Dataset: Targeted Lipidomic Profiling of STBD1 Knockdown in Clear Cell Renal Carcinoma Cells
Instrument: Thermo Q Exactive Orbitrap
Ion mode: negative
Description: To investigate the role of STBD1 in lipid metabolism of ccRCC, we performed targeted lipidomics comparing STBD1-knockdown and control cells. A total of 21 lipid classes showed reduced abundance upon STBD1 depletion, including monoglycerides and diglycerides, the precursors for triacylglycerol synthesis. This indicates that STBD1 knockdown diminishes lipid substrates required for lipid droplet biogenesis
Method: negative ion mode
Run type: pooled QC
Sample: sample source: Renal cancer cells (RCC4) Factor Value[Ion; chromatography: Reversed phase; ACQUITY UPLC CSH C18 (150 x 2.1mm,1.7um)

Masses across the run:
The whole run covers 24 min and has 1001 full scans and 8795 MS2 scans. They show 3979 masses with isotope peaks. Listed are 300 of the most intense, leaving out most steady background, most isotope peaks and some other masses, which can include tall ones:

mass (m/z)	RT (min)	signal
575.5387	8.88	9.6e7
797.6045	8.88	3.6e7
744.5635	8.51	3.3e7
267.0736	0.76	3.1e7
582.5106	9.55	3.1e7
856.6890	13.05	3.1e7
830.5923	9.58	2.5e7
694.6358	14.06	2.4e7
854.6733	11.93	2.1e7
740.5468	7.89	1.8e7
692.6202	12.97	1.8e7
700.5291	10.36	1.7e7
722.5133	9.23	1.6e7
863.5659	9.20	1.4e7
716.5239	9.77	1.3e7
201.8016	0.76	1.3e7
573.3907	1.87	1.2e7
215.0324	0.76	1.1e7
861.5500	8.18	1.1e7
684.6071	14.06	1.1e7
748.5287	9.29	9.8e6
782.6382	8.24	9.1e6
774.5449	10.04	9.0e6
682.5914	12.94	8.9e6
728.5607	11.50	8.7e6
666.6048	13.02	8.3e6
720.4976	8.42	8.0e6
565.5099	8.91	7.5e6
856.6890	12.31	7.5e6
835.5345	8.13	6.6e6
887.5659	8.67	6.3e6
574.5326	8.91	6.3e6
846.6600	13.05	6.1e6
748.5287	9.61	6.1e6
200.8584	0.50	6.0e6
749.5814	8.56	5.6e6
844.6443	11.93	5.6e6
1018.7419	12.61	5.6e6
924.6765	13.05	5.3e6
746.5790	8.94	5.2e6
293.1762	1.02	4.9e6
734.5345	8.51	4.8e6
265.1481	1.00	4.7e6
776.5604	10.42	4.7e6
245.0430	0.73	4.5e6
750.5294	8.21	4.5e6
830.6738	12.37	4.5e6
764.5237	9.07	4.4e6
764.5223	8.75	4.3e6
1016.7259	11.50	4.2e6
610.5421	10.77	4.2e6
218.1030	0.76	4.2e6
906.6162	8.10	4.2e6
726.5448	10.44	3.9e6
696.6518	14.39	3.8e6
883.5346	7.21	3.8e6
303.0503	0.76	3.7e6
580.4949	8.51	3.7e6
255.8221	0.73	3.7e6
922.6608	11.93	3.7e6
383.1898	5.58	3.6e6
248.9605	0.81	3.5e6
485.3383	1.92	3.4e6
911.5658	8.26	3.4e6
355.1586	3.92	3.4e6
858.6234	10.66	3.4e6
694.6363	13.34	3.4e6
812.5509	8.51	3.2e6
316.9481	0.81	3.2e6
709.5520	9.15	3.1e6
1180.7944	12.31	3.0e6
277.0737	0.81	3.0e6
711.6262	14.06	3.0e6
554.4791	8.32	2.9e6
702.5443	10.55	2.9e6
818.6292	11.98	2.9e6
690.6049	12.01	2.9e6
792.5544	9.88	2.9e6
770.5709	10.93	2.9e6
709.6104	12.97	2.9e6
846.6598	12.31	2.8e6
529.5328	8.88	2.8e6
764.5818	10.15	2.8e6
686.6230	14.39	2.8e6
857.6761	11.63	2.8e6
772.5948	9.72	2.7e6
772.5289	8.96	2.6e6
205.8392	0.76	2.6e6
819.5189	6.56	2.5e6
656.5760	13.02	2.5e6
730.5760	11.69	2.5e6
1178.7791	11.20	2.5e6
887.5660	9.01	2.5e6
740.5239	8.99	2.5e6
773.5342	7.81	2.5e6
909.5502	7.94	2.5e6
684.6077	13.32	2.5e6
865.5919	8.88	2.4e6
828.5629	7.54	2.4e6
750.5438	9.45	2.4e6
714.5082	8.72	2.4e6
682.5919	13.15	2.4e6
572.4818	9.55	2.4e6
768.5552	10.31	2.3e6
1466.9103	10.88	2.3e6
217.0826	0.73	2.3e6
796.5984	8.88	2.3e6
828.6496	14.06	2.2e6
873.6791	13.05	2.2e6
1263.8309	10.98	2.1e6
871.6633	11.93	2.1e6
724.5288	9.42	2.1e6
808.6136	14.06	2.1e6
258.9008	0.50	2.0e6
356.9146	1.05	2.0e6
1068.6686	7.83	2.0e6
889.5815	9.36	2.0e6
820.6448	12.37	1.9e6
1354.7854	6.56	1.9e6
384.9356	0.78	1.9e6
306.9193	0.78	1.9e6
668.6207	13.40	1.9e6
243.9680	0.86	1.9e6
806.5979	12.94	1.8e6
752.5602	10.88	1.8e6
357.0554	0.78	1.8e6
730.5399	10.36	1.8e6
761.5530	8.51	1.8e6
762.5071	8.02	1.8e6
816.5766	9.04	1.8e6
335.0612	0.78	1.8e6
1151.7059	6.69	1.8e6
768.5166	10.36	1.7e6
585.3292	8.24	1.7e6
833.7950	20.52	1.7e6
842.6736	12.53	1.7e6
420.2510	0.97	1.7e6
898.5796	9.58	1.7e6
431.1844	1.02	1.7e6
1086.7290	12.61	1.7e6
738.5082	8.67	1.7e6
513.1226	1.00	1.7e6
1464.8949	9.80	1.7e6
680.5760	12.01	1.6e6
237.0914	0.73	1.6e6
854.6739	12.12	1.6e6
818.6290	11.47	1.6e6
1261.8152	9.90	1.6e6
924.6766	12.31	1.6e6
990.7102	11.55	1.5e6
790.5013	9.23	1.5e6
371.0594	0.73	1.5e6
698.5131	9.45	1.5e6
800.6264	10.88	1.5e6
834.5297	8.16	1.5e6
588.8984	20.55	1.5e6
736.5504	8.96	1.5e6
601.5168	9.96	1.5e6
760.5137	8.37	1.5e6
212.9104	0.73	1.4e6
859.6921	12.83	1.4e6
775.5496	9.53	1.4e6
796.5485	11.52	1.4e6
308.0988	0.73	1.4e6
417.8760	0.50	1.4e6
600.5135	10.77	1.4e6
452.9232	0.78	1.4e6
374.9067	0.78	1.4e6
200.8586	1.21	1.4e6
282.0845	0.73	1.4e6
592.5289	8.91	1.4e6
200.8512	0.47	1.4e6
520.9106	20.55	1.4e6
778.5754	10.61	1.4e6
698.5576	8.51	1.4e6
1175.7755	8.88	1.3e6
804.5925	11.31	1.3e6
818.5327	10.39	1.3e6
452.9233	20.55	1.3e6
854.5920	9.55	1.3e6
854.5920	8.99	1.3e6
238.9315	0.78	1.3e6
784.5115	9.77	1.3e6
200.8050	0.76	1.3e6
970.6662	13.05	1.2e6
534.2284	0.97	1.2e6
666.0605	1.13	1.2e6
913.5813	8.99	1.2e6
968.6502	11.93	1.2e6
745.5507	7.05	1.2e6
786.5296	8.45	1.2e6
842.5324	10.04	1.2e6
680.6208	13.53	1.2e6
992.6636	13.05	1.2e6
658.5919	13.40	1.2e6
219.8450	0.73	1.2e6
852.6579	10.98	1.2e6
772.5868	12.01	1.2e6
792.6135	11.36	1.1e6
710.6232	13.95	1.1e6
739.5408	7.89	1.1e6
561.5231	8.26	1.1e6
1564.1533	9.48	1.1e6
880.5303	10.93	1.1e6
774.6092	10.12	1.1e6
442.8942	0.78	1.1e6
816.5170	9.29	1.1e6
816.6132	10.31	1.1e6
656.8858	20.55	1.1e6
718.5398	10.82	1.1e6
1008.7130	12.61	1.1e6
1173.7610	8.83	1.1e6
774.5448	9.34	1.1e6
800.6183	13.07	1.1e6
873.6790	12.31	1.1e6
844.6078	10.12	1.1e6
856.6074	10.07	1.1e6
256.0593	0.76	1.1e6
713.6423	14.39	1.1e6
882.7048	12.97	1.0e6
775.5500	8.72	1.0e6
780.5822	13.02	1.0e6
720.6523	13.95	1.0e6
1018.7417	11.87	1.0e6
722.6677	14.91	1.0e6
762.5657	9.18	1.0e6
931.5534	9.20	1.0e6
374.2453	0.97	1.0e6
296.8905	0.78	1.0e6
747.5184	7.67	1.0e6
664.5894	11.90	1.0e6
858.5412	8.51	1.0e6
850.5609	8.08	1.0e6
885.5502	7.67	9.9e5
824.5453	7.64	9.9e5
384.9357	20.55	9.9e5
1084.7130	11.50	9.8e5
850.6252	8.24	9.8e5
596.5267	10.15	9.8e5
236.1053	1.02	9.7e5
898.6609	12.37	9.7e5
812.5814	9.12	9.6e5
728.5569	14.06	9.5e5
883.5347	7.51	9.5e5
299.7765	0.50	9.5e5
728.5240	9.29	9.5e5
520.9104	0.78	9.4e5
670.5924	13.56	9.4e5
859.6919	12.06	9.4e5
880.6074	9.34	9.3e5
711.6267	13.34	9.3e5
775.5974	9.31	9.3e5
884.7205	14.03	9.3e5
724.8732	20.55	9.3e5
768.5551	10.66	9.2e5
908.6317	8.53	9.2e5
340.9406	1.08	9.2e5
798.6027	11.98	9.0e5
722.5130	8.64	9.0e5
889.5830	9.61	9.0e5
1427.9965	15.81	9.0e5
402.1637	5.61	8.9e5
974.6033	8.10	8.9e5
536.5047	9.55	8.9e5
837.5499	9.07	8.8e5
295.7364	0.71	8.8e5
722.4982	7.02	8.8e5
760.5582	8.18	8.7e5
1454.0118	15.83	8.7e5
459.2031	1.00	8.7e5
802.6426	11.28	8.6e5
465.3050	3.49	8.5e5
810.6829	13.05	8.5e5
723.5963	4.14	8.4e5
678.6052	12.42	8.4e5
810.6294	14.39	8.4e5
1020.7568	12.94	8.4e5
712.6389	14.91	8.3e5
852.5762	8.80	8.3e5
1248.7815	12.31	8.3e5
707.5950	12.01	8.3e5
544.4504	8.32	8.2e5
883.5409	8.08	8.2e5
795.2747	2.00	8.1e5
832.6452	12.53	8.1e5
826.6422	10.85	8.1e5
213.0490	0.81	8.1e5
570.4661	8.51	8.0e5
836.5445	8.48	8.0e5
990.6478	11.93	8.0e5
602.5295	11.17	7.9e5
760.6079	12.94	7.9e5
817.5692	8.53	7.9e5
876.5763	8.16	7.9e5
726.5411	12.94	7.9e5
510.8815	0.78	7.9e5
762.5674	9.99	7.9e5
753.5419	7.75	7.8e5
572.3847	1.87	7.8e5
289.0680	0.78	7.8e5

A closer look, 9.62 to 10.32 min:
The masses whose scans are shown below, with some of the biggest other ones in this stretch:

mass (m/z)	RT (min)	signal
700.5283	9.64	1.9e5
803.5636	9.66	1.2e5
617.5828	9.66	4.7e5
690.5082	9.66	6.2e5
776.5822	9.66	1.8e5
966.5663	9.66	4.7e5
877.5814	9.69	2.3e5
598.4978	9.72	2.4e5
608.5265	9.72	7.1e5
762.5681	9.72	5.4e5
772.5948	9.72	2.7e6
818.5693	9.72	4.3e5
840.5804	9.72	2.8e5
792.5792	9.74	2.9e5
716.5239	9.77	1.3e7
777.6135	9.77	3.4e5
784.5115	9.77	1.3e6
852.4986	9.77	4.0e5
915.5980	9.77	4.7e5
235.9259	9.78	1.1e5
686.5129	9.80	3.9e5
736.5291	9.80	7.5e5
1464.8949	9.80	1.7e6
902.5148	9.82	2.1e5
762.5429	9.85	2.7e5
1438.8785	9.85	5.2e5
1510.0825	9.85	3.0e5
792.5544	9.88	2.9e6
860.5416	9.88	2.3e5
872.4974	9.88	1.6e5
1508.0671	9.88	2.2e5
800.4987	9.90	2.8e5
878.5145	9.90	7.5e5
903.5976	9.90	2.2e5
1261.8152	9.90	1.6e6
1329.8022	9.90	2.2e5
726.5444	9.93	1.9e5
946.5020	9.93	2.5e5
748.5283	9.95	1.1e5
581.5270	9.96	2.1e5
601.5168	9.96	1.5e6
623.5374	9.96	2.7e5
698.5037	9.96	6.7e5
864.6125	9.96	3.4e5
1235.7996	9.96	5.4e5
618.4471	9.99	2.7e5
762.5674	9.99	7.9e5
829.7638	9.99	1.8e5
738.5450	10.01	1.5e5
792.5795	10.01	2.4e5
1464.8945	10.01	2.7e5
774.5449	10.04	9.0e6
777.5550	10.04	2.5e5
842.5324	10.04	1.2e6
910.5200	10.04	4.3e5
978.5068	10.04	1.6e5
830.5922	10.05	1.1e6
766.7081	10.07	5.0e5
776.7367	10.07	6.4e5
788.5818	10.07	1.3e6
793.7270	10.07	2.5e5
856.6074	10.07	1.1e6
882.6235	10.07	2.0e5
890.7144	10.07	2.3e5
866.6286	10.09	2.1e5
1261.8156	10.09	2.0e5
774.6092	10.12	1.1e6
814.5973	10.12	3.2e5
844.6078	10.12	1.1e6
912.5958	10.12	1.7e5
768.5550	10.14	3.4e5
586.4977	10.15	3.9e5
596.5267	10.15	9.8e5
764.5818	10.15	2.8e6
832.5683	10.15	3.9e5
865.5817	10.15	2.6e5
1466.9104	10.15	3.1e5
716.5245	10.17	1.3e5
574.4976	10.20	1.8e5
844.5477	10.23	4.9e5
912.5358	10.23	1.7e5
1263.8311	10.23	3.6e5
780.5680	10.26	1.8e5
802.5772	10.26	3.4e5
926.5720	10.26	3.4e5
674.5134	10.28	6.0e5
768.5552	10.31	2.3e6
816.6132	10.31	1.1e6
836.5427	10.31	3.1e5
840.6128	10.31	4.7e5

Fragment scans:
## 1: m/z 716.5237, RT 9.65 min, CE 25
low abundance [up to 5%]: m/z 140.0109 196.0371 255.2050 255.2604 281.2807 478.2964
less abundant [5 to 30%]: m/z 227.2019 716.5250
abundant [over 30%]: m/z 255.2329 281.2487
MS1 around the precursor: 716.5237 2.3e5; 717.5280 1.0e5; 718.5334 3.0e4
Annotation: Lipid: PE 16:0_18:1 (C39H76NO8P, [M-H]-).
Peaks: 140.0109 = C2H7NO4P-; 227.2019 = C14H27O2-; 255.2329 = C16H31O2-; 281.2487 = C18H33O2-; 716.5250 = C39H75NO8P- (precursor)

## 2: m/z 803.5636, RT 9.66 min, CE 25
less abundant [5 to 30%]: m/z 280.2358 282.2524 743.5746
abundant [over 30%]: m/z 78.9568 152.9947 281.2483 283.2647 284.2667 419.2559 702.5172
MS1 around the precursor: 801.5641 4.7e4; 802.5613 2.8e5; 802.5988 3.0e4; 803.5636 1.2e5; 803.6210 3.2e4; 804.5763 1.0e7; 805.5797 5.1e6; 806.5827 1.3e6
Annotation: Best ion formula, uncertain: C43H81NO10P-. What was isolated is the M+1 isotope of that ion.

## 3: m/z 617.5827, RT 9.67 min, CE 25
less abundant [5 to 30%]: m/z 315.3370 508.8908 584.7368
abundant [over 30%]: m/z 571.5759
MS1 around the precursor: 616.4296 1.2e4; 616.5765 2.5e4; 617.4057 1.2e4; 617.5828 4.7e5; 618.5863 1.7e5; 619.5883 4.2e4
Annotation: Likely inorganic or metal-containing ion.

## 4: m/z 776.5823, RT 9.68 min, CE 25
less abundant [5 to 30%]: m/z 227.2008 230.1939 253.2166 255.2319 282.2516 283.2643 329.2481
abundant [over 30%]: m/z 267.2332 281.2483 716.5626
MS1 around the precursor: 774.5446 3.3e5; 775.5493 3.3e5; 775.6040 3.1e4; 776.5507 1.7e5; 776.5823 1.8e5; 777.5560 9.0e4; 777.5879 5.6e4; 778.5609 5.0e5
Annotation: A weak lead: PC O-33:1, C41H82NO7P, [M+HCOO]-.
Peaks: 227.2008 = C14H27O2-; 253.2166 = C16H29O2-; 267.2332 = C17H31O2-; 281.2483 = C18H33O2-; 283.2643 = C18H35O2-; 329.2481 = C22H33O2-

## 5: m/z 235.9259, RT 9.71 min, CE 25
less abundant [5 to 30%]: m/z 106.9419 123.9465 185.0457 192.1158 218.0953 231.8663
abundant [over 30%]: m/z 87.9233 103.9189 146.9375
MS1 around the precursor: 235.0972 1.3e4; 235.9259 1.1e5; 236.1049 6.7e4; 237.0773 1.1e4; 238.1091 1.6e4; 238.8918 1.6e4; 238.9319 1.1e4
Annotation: Likely inorganic or metal-containing ion.

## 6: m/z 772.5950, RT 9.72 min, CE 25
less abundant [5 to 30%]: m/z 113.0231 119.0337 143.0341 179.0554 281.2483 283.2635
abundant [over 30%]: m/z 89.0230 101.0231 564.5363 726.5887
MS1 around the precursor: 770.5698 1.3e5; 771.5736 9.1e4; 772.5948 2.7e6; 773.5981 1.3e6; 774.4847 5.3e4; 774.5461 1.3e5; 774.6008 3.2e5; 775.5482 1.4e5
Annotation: Ion formula C43H82NO10-; adduct and structure open.
Peaks: 143.0341 = C6H7O4-; 179.0554 = C6H11O6-; 281.2483 = C18H33O2-; 283.2635 = C18H35O2-; 564.5363 = C36H70NO3-; 726.5887 = C42H80NO8- loss of CH2O2

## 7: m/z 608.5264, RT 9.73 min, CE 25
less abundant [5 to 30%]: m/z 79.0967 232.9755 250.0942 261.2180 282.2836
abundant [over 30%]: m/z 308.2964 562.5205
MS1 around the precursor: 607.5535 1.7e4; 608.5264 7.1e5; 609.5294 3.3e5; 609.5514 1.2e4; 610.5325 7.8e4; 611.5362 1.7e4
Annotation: Ion formula C37H70NO5-; adduct and structure open. This scan alone may not settle the call.
Peaks: 308.2964 = C20H38NO-; 562.5205 = C36H68NO3- loss of CH2O2

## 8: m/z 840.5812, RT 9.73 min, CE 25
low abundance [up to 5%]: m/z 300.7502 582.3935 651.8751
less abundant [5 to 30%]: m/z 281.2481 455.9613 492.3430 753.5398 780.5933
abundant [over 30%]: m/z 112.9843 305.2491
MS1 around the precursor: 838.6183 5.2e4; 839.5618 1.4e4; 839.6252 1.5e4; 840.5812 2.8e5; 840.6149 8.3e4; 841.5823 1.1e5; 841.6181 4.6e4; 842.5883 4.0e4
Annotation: Comes out with scan 6, and together they fit one molecule, C42H81NO8, as [M+HCOO]- there and [M+HCOO+HCOONa]- here. The ion is then C44H83NNaO12-.

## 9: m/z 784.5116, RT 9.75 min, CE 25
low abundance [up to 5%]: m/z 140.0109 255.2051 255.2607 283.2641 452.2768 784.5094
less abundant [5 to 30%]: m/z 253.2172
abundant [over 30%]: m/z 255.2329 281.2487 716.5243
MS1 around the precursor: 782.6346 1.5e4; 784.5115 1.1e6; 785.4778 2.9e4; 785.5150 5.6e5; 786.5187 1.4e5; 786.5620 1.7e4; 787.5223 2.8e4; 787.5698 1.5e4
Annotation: Comes out with scan 1, and the two masses fit one molecule, C39H76NO8P, as [M-H]- there and [M-H+HCOONa]- here. Lipid PE 34:1 (C39H76NO8P, [M-H+HCOONa]-); chains and positions are not fixed. This ion alone may not settle the call.
Peaks: 253.2172 = C16H29O2-; 255.2329 = C16H31O2-; 281.2487 = C18H33O2-; 452.2768 = C19H44NNaO7P-; 716.5243 = C39H75NO8P- loss of CHNaO2; 784.5094 = C40H76NNaO10P- (precursor)

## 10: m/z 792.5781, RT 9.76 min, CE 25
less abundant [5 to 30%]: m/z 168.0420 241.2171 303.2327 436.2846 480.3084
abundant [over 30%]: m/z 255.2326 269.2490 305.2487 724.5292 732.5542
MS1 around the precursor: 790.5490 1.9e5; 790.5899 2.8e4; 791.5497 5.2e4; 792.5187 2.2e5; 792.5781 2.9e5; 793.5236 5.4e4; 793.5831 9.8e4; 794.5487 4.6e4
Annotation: Fragments are those of a phosphatidylcholine. Mass fits PC 16:0_17:0, C41H82NO8P, as [M+HCOO]-.
Peaks: 241.2171 = C15H29O2-; 255.2326 = C16H31O2-; 269.2490 = C17H33O2-; 303.2327 = C20H31O2-; 305.2487 = C20H33O2-; 480.3084 = C23H47NO7P-; 724.5292 = C41H75NO7P-; 732.5542 = C40H79NO8P- loss of C2H4O2

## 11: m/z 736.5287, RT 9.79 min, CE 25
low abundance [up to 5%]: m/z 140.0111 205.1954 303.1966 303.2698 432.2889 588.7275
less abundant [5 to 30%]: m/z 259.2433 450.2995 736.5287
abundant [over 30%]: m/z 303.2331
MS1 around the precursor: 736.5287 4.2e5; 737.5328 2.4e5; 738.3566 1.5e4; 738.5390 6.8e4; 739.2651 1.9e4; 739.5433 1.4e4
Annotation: Best ion formula, uncertain: C42H75NO7P-.
Peaks: 259.2433 = C19H31-; 303.2331 = C20H31O2-; 432.2889 = C22H43NO5P-; 450.2995 = C22H45NO6P-; 736.5287 = C42H75NO7P- (precursor)

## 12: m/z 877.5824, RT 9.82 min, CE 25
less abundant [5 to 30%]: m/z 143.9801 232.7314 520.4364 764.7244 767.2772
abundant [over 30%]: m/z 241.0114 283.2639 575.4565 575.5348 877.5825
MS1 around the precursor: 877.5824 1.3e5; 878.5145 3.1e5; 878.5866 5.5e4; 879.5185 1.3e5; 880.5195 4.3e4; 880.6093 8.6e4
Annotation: A weak lead: PI 37:1, C46H87O13P, [M-H]-.

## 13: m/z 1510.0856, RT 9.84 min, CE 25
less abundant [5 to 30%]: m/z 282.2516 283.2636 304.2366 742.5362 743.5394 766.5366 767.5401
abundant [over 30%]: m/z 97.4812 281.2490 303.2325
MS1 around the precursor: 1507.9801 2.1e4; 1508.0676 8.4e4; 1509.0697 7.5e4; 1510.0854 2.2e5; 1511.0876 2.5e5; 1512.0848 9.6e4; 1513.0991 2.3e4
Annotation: Best ion formula, uncertain: C84H155N2O16P2-.
Peaks: 281.2490 = C18H33O2-; 283.2636 = C18H35O2-; 303.2325 = C20H31O2-

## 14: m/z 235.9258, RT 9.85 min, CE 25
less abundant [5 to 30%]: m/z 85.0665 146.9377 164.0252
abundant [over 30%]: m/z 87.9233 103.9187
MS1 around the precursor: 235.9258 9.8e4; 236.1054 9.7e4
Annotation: Likely inorganic or metal-containing ion.

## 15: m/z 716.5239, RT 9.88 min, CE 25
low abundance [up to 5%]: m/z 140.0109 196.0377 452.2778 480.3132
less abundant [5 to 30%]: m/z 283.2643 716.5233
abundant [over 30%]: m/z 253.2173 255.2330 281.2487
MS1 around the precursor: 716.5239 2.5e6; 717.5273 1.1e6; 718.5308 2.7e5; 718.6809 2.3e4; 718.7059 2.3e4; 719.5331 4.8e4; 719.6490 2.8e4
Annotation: Fragments are those of a phosphatidylethanolamine. Mass fits PE 34:1, C39H76NO8P, as [M-H]-.
Peaks: 140.0109 = C2H7NO4P-; 253.2173 = C16H29O2-; 255.2330 = C16H31O2-; 281.2487 = C18H33O2-; 283.2643 = C18H35O2-; 452.2778 = C21H43NO7P-; 716.5233 = C39H75NO8P- (precursor)

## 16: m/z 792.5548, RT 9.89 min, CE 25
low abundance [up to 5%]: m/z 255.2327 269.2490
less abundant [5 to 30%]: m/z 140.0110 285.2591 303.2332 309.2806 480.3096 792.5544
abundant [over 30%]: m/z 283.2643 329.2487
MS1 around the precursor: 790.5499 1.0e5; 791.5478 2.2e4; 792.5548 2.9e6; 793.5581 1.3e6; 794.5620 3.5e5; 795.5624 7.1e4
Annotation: PE 18:0_22:5, C45H80NO8P, [M-H]-; phosphatidylethanolamine by its class-specific fragments.
Peaks: 140.0110 = C2H7NO4P-; 283.2643 = C18H35O2-; 285.2591 = C21H33-; 303.2332 = C20H31O2-; 309.2806 = C20H37O2-; 329.2487 = C22H33O2-; 480.3096 = C23H47NO7P-; 792.5544 = C45H79NO8P- (precursor)

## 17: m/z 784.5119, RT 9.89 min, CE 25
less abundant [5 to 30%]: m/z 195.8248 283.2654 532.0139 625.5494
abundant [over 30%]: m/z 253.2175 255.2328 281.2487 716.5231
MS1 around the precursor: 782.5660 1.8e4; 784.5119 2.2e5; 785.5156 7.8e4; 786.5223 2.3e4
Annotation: This mass peaks at the same time as that of scan 1, and together they fit one molecule, C39H76NO8P, as [M-H]- there and [M-H+HCOONa]- here. Likely the lipid PE 34:1 (C39H76NO8P, [M-H+HCOONa]-). This ion alone may not settle the call.
Peaks: 253.2175 = C16H29O2-; 255.2328 = C16H31O2-; 281.2487 = C18H33O2-

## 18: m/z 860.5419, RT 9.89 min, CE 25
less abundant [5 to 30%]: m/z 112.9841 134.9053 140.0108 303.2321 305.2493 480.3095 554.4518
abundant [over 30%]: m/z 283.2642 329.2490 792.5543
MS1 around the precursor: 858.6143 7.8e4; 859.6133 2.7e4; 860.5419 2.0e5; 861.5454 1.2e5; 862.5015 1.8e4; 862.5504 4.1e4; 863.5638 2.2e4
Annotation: Elutes with scan 16, and together they fit one molecule, C45H80NO8P, as [M-H]- there and [M-H+HCOONa]- here. Lipid PE 40:5 (C45H80NO8P, [M-H+HCOONa]-); chains and positions are not fixed. This ion alone may not settle the call.
Peaks: 283.2642 = C18H35O2-; 303.2321 = C20H31O2-; 305.2493 = C20H33O2-; 329.2490 = C22H33O2-

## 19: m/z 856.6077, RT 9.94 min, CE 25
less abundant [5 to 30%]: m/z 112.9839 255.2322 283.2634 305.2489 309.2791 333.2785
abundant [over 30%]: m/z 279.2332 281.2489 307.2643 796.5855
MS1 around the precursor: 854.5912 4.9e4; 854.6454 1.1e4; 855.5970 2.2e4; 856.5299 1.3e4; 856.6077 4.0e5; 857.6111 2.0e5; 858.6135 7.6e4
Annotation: The fragments point to phosphatidylcholine: PC 18:1_20:2, C46H86NO8P, [M+HCOO]-.
Peaks: 255.2322 = C16H31O2-; 279.2332 = C18H31O2-; 281.2489 = C18H33O2-; 283.2634 = C18H35O2-; 305.2489 = C20H33O2-; 307.2643 = C20H35O2-; 309.2791 = C20H37O2-; 796.5855 = C45H83NO8P- loss of C2H4O2

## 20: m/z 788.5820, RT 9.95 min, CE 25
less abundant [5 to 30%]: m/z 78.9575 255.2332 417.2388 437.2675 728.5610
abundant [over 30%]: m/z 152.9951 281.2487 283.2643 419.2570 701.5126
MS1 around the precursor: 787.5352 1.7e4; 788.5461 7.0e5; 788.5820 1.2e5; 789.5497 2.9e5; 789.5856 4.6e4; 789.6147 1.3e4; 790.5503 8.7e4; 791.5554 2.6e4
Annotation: Best ion formula, uncertain: C43H83NO9P-. The spectrum may be mixed.
Peaks: 152.9951 = C3H6O5P-; 255.2332 = C16H31O2-; 281.2487 = C18H33O2-; 283.2643 = C18H35O2-; 419.2570 = C21H40O6P-; 437.2675 = C21H42O7P-; 701.5126 = C39H74O8P- loss of C4H9NO; 728.5610 = C41H79NO7P- loss of C2H4O2

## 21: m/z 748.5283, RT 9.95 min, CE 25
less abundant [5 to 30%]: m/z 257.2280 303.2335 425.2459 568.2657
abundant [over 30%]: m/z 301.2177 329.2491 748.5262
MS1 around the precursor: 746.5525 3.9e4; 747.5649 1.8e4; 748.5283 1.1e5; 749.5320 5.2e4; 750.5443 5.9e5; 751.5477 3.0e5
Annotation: Likely formula C43H76NO7P ([M-H]-, ion C43H75NO7P-).
Peaks: 257.2280 = C19H29-; 301.2177 = C20H29O2-; 303.2335 = C20H31O2-; 329.2491 = C22H33O2-; 425.2459 = C23H38O5P-; 748.5262 = C43H75NO7P- (precursor)

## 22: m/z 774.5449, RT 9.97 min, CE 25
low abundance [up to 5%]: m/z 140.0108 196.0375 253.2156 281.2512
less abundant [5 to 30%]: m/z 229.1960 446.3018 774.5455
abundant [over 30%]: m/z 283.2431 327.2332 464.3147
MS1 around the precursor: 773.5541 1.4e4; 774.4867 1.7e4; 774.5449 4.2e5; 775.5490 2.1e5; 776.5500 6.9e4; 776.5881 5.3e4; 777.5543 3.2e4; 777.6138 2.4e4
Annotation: Ion formula C45H77NO7P-; adduct and structure open. Class: Glycerophospholipids.
Peaks: 229.1960 = C17H25-; 283.2431 = C21H31-; 327.2332 = C22H31O2-; 464.3147 = C23H47NO6P-; 774.5455 = C45H77NO7P- (precursor)

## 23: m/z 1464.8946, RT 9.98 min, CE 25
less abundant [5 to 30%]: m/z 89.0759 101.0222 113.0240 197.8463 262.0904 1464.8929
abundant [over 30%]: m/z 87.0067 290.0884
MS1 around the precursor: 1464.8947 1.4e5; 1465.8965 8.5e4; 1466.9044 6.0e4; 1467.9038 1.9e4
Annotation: Likely formula C73H131N3O26 ([M-H]-, ion C73H130N3O26-).
Peaks: 113.0240 = C5H5O3-; 290.0884 = C11H16NO8-; 1464.8929 = C73H130N3O26- (precursor)

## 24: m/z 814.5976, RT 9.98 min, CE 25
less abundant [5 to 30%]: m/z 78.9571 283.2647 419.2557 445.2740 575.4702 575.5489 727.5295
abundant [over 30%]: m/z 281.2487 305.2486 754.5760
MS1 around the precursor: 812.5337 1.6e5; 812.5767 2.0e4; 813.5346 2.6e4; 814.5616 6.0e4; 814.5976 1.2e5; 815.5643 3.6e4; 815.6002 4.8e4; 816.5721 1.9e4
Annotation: A weak lead: PC O-36:3, C44H84NO7P, [M+HCOO]-.
Peaks: 281.2487 = C18H33O2-; 283.2647 = C18H35O2-; 305.2486 = C20H33O2-; 419.2557 = C21H40O6P-; 445.2740 = C30H37O3-; 727.5295 = C41H76O8P- loss of C4H9NO; 754.5760 = C43H81NO7P- loss of C2H4O2

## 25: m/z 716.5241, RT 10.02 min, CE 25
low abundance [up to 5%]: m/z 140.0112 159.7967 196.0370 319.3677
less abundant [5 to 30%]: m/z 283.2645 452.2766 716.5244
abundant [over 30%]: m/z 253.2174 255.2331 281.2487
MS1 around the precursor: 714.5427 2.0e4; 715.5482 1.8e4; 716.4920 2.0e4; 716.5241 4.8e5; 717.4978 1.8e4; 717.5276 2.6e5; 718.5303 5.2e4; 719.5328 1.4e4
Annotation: [M-H]- of PE 34:1, C39H76NO8P (rule-based lipid annotation).
Peaks: 196.0370 = C5H11NO5P-; 253.2174 = C16H29O2-; 255.2331 = C16H31O2-; 281.2487 = C18H33O2-; 283.2645 = C18H35O2-; 716.5244 = C39H75NO8P- (precursor)

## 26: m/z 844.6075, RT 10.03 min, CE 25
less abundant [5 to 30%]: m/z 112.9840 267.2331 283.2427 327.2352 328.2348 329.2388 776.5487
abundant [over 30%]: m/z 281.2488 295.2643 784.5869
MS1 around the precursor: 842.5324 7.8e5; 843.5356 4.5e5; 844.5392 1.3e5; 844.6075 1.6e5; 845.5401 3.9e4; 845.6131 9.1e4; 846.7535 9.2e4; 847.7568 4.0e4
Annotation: phosphatidylcholine; PC 18:1_19:1; C45H86NO8P; [M+HCOO]-.
Peaks: 267.2331 = C17H31O2-; 281.2488 = C18H33O2-; 283.2427 = C21H31-; 295.2643 = C19H35O2-; 784.5869 = C44H83NO8P- loss of C2H4O2

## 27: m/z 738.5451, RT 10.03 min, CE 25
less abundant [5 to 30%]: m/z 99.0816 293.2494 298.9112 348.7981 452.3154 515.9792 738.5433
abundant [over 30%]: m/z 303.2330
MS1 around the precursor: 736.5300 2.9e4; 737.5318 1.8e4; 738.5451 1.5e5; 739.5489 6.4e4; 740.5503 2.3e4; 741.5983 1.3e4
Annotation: Best ion formula, uncertain: C42H77NO7P-.
Peaks: 99.0816 = C6H11O-; 293.2494 = C19H33O2-; 303.2330 = C20H31O2-; 452.3154 = C22H47NO6P-; 738.5433 = C42H77NO7P- (precursor)

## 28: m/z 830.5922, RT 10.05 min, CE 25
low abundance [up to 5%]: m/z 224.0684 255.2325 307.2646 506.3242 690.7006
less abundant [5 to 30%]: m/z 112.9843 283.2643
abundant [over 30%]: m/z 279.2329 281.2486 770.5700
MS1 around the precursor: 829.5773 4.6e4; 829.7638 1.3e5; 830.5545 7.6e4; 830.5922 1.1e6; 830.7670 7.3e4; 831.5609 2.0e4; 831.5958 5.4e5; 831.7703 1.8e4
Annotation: PC 18:1_18:1, C44H84NO8P, [M+HCOO]-; phosphatidylcholine by its class-specific fragments.
Peaks: 279.2329 = C18H31O2-; 281.2486 = C18H33O2-; 283.2643 = C18H35O2-; 506.3242 = C25H49NO7P-; 770.5700 = C43H81NO8P- loss of C2H4O2

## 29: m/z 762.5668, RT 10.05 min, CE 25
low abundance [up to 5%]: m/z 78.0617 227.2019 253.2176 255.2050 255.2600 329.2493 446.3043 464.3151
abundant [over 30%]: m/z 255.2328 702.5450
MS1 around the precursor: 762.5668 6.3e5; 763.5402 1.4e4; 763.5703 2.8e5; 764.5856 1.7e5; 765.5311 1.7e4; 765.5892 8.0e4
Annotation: Ion formula C41H81NO9P-; adduct and structure open.
Peaks: 255.2328 = C16H31O2-; 464.3151 = C23H47NO6P-; 702.5450 = C39H77NO7P- loss of C2H4O2

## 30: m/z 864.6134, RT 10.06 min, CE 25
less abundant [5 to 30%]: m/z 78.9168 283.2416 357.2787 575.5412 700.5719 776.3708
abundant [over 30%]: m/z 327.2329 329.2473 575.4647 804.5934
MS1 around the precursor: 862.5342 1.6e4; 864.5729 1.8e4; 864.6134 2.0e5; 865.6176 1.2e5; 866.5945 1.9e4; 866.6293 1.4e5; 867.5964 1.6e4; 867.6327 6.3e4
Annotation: Best ion formula, uncertain: C49H87NO9P-.
Peaks: 327.2329 = C22H31O2-; 575.5412 = C38H71O3-; 804.5934 = C47H83NO7P- loss of C2H4O2

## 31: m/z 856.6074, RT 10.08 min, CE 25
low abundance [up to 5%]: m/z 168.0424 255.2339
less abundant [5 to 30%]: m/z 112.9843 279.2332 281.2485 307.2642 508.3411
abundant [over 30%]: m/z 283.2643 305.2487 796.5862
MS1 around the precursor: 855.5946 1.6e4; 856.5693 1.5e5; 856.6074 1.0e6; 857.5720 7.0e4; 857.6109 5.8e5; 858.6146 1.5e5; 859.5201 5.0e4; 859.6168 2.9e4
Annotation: The fragments point to phosphatidylcholine: PC 18:0_20:3, C46H86NO8P, [M+HCOO]-.
Peaks: 279.2332 = C18H31O2-; 281.2485 = C18H33O2-; 283.2643 = C18H35O2-; 305.2487 = C20H33O2-; 307.2642 = C20H35O2-; 508.3411 = C25H51NO7P-; 796.5862 = C45H83NO8P- loss of C2H4O2

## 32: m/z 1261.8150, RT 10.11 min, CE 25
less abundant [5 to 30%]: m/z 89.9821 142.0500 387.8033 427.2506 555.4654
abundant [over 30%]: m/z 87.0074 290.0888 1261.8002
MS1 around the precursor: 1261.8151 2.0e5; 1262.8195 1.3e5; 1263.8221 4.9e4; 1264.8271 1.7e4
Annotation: Likely formula C65H118N2O21 ([M-H]-, ion C65H117N2O21-). Class: Sphingolipids.
Peaks: 142.0500 = C6H8NO3-; 290.0888 = C11H16NO8-; 1261.8002 = C65H117N2O21- (precursor)
Possible structures for C65H118N2O21 [M-H]- (probability): GM3 d18:1/24:1, CCCCCCCCC=CCCCCCCCCCCCCCC(=O)NC(COC1OC(CO)C(OC2OC(CO)C(O)C(OC3(C(=O)O)CC(O)C(NC(C)=O)C(C(O)C(O)CO)O3)C2O)C(O)C1O)C(O)C=CCCCCCCCCCCCCC 18%; GM3 d20:1/22:1, CCCCCCCCC=CCCCCCCCCCCCC(=O)NC(COC1OC(CO)C(OC2OC(CO)C(O)C(OC3(C(=O)O)CC(O)C(NC(C)=O)C(C(O)C(O)CO)O3)C2O)C(O)C1O)C(O)C=CCCCCCCCCCCCCCCC 7%; CCCCCCC=CCCCCCCCCCC(=O)NC(COC1OC(CO)C(OC2OC(CO)C(O)C(OC3(C(=O)O)CC(O)C(NC(C)=O)C(C(O)C(O)CO)O3)C2O)C(O)C1O)C(O)C=CCCCCCCCCCCCCCCCCCCC 3%; other 72%

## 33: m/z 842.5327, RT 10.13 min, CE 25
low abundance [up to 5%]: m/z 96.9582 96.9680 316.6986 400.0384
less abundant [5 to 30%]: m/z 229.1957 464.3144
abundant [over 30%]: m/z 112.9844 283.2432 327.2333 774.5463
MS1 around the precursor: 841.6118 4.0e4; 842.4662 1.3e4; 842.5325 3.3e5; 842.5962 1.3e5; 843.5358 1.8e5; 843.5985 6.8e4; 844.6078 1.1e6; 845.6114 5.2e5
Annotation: Likely the lipid PE O-40:7 (C45H78NO7P, [M-H+HCOONa]-). This ion alone may not settle the call.
Peaks: 229.1957 = C17H25-; 283.2432 = C21H31-; 327.2333 = C22H31O2-; 774.5463 = C45H77NO7P- loss of CHNaO2

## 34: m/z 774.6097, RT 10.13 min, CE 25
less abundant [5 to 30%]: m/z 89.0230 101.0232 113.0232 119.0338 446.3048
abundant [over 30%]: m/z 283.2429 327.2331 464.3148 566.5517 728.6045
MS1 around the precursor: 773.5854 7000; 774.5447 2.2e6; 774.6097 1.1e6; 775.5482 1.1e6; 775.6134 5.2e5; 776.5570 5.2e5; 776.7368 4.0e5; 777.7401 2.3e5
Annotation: Ion formula C43H84NO10-; adduct and structure open.
Peaks: 283.2429 = C21H31-; 327.2331 = C22H31O2-; 566.5517 = C36H72NO3-; 728.6045 = C42H82NO8- loss of CH2O2

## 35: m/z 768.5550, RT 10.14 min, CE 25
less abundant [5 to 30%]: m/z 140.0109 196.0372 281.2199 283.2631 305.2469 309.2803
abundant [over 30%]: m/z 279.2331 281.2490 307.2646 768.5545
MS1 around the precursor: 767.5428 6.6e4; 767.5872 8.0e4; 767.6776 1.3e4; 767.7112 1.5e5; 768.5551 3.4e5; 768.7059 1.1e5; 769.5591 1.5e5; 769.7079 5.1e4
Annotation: Lipid: PE 18:1_20:2 (C43H80NO8P, [M-H]-).
Peaks: 140.0109 = C2H7NO4P-; 196.0372 = C5H11NO5P-; 279.2331 = C18H31O2-; 281.2490 = C18H33O2-; 307.2646 = C20H35O2-; 309.2803 = C20H37O2-; 768.5545 = C43H79NO8P- (precursor)

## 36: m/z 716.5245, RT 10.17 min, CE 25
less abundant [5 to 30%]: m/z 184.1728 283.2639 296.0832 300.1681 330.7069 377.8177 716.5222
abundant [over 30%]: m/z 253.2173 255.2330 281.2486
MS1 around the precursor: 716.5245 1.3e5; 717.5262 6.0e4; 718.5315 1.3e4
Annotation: Likely formula C39H76NO8P ([M-H]-, ion C39H75NO8P-). Class: Glycerophospholipids.
Peaks: 253.2173 = C16H29O2-; 255.2330 = C16H31O2-; 281.2486 = C18H33O2-; 283.2639 = C18H35O2-; 716.5222 = C39H75NO8P- (precursor)

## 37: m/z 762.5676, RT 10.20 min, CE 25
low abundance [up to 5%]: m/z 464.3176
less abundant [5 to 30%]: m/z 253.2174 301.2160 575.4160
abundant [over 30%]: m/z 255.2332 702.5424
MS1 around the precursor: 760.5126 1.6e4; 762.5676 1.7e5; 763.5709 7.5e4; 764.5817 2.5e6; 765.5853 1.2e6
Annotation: Ion formula C41H81NO9P-; adduct and structure open.
Peaks: 253.2174 = C16H29O2-; 255.2332 = C16H31O2-; 702.5424 = C39H77NO7P- loss of C2H4O2

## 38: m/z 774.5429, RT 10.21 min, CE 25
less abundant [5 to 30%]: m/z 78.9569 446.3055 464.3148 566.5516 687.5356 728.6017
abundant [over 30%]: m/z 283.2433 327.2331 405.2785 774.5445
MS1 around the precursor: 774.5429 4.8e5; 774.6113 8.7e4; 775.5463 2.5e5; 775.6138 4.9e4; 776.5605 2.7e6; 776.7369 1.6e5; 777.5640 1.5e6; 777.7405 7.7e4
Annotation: Appears at about the same time as scan 33, and the two masses fit one molecule, C45H78NO7P, as [M-H+HCOONa]- there and [M-H]- here. So this ion is probably C45H77NO7P-.
Peaks: 283.2433 = C21H31-; 327.2331 = C22H31O2-; 405.2785 = C21H42O5P-; 464.3148 = C23H47NO6P-; 566.5516 = C36H72NO3-; 687.5356 = C42H74NO4P-•; 774.5445 = C45H77NO7P- (precursor)

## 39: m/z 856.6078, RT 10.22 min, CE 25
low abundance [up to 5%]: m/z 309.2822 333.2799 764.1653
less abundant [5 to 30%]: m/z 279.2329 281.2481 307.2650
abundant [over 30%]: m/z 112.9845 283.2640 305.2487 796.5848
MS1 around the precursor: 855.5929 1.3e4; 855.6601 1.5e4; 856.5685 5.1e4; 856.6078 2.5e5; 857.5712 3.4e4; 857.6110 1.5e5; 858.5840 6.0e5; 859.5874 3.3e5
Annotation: phosphatidylcholine; PC 18:0_20:3; C46H86NO8P; [M+HCOO]-.
Peaks: 279.2329 = C18H31O2-; 281.2481 = C18H33O2-; 283.2640 = C18H35O2-; 305.2487 = C20H33O2-; 307.2650 = C20H35O2-; 796.5848 = C45H83NO8P- loss of C2H4O2

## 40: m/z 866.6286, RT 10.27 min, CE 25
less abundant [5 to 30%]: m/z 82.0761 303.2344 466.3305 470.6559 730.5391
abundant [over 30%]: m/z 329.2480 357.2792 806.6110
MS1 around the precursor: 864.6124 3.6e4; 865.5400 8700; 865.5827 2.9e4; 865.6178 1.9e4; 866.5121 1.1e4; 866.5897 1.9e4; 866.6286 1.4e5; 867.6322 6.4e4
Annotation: A weak lead: PC O-40:5, C48H88NO7P, [M+HCOO]-.
Peaks: 329.2480 = C22H33O2-; 357.2792 = C24H37O2-; 466.3305 = C23H49NO6P-; 730.5391 = C40H77NO8P-

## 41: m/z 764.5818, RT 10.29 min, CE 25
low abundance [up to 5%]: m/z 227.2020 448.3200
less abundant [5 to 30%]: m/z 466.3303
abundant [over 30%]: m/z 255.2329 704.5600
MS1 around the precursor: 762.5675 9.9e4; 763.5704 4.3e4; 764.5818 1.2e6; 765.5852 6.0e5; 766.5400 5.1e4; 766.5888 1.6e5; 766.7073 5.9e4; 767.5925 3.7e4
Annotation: Likely formula C40H82NO7P ([M+HCOO]-, ion C41H83NO9P-).
Peaks: 227.2020 = C14H27O2-; 255.2329 = C16H31O2-; 466.3303 = C23H49NO6P-; 704.5600 = C39H79NO7P- loss of C2H4O2

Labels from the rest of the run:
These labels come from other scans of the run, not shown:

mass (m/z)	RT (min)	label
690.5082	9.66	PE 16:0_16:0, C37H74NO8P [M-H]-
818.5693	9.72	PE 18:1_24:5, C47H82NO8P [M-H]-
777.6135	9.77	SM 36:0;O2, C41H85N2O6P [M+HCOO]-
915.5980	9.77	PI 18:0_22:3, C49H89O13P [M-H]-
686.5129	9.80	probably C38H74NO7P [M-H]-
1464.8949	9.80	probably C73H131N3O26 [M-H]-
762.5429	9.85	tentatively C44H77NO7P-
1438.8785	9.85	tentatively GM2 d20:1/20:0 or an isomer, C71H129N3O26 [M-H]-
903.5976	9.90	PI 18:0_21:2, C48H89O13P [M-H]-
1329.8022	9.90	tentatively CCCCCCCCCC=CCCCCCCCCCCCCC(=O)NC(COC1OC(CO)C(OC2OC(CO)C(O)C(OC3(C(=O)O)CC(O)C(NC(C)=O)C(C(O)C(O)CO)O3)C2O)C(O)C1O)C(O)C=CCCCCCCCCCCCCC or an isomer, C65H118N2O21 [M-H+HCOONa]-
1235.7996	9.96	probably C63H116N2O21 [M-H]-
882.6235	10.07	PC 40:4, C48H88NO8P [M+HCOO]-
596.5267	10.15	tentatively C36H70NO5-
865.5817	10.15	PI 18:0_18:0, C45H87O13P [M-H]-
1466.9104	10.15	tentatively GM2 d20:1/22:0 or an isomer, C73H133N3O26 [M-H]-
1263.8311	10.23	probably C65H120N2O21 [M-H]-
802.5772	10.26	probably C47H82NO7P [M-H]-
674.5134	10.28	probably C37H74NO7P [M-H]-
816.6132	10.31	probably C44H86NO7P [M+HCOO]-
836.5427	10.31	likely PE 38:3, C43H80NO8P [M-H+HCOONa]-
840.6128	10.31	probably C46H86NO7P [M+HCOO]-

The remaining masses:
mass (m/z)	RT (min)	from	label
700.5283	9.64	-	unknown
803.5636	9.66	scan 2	perhaps an isotope peak of C43H81NO10P-
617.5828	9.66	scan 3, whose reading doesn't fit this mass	unknown
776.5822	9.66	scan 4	tentatively PC O-33:1, C41H82NO7P [M+HCOO]-
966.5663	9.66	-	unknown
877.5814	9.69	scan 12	tentatively PI 37:1, C46H87O13P [M-H]-
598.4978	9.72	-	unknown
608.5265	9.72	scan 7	probably C37H70NO5-
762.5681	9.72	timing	probably [M+Cl]- of the molecule that gives 772.5948 (C42H81NO8)
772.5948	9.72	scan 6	C43H82NO10-, which with 762.5681 and 840.5804 fits [M+HCOO]- of C42H81NO8
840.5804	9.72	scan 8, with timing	probably [M+HCOO+HCOONa]- of the molecule that gives 772.5948 (C42H81NO8)
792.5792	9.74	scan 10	PC 16:0_17:0, C41H82NO8P [M+HCOO]-
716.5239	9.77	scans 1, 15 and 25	PE 16:0_18:1, C39H76NO8P [M-H]-
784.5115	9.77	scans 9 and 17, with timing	probably [M-H+HCOONa]- of the molecule that gives 716.5239 (PE 16:0_18:1)
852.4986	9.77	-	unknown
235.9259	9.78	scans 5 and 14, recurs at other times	probably an inorganic or metal-containing ion (perhaps background, or a peak's tail)
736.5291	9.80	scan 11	tentatively C42H75NO7P-
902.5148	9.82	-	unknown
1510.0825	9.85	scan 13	tentatively C84H155N2O16P2-
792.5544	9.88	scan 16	PE 18:0_22:5, C45H80NO8P [M-H]-
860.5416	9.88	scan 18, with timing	probably [M-H+HCOONa]- of the molecule that gives 792.5544 (PE 18:0_22:5)
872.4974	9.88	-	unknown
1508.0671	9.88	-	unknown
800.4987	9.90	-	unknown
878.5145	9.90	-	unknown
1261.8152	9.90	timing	probably [M-H]- of the molecule that gives 1329.8022 (C65H118N2O21)
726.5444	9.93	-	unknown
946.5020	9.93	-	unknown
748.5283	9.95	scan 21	probably C43H76NO7P [M-H]-
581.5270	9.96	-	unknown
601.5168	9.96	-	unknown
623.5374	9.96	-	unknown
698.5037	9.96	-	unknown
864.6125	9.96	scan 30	tentatively C49H87NO9P-
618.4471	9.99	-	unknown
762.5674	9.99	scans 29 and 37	C41H81NO9P-
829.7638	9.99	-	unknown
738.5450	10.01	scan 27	tentatively C42H77NO7P-
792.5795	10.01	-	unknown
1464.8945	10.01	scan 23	probably C73H131N3O26 [M-H]-
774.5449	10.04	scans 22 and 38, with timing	probably [M-H]- of the molecule that gives 842.5324 (likely PE O-40:7)
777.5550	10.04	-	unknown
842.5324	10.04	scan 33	likely PE O-40:7, C45H78NO7P [M-H+HCOONa]-
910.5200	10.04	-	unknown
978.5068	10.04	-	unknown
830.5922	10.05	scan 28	PC 18:1_18:1, C44H84NO8P [M+HCOO]-
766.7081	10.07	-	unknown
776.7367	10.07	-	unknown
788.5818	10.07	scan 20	tentatively C43H83NO9P- (the spectrum may be mixed)
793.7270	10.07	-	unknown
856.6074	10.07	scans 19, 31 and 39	PC 18:1_20:2, C46H86NO8P [M+HCOO]-
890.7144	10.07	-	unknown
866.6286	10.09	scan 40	tentatively PC O-40:5, C48H88NO7P [M+HCOO]-
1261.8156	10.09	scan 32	probably C65H118N2O21 [M-H]-
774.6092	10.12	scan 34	C43H84NO10-
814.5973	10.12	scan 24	tentatively PC O-36:3, C44H84NO7P [M+HCOO]-
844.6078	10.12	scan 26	PC 18:1_19:1, C45H86NO8P [M+HCOO]-
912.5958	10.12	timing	probably [M+HCOO+HCOONa]- of the molecule that gives 844.6078 (PC 18:1_19:1)
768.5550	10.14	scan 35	PE 18:1_20:2, C43H80NO8P [M-H]-
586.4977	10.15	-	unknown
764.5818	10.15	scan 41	probably C40H82NO7P [M+HCOO]-
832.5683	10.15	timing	probably [M+HCOO+HCOONa]- of the molecule that gives 764.5818 (C40H82NO7P)
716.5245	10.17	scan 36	probably C39H76NO8P [M-H]-
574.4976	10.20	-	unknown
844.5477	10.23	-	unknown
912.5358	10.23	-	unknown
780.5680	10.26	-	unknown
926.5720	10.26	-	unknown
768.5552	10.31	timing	probably [M-H]- of the molecule that gives 836.5427 (likely PE 38:3)

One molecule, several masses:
- At 9.72 min, 3 masses probably come from one molecule, C42H81NO8: 772.5948 [M+HCOO]-, 762.5681 [M+Cl]- and 840.5804 [M+HCOO+HCOONa]-.
- At 9.77 min, 2 masses probably come from one molecule, PE 16:0_18:1 (C39H76NO8P): 716.5239 [M-H]- and 784.5115 [M-H+HCOONa]-.
- At 9.88 min, 2 masses probably come from one molecule, PE 18:0_22:5 (C45H80NO8P): 792.5544 [M-H]- and 860.5416 [M-H+HCOONa]-.
- At 9.90 min, 2 masses probably come from one molecule, tentatively CCCCCCCCCC=CCCCCCCCCCCCCC(=O)NC(COC1OC(CO)C(OC2OC(CO)C(O)C(OC3(C(=O)O)CC(O)C(NC(C)=O)C(C(O)C(O)CO)O3)C2O)C(O)C1O)C(O)C=CCCCCCCCCCCCCC or an isomer (C65H118N2O21): 1329.8022 [M-H+HCOONa]- and 1261.8152 [M-H]-.
- At 10.04 min, 2 masses probably come from one molecule, likely PE O-40:7 (C45H78NO7P): 842.5324 [M-H+HCOONa]- and 774.5449 [M-H]-.
- At 10.12 min, 2 masses probably come from one molecule, PC 18:1_19:1 (C45H86NO8P): 844.6078 [M+HCOO]- and 912.5958 [M+HCOO+HCOONa]-.
- At 10.15 min, 2 masses probably come from one molecule, C40H82NO7P: 764.5818 [M+HCOO]- and 832.5683 [M+HCOO+HCOONa]-.
- At 10.31 min, 2 masses probably come from one molecule, likely PE 38:3 (C43H80NO8P): 836.5427 [M-H+HCOONa]- and 768.5552 [M-H]-.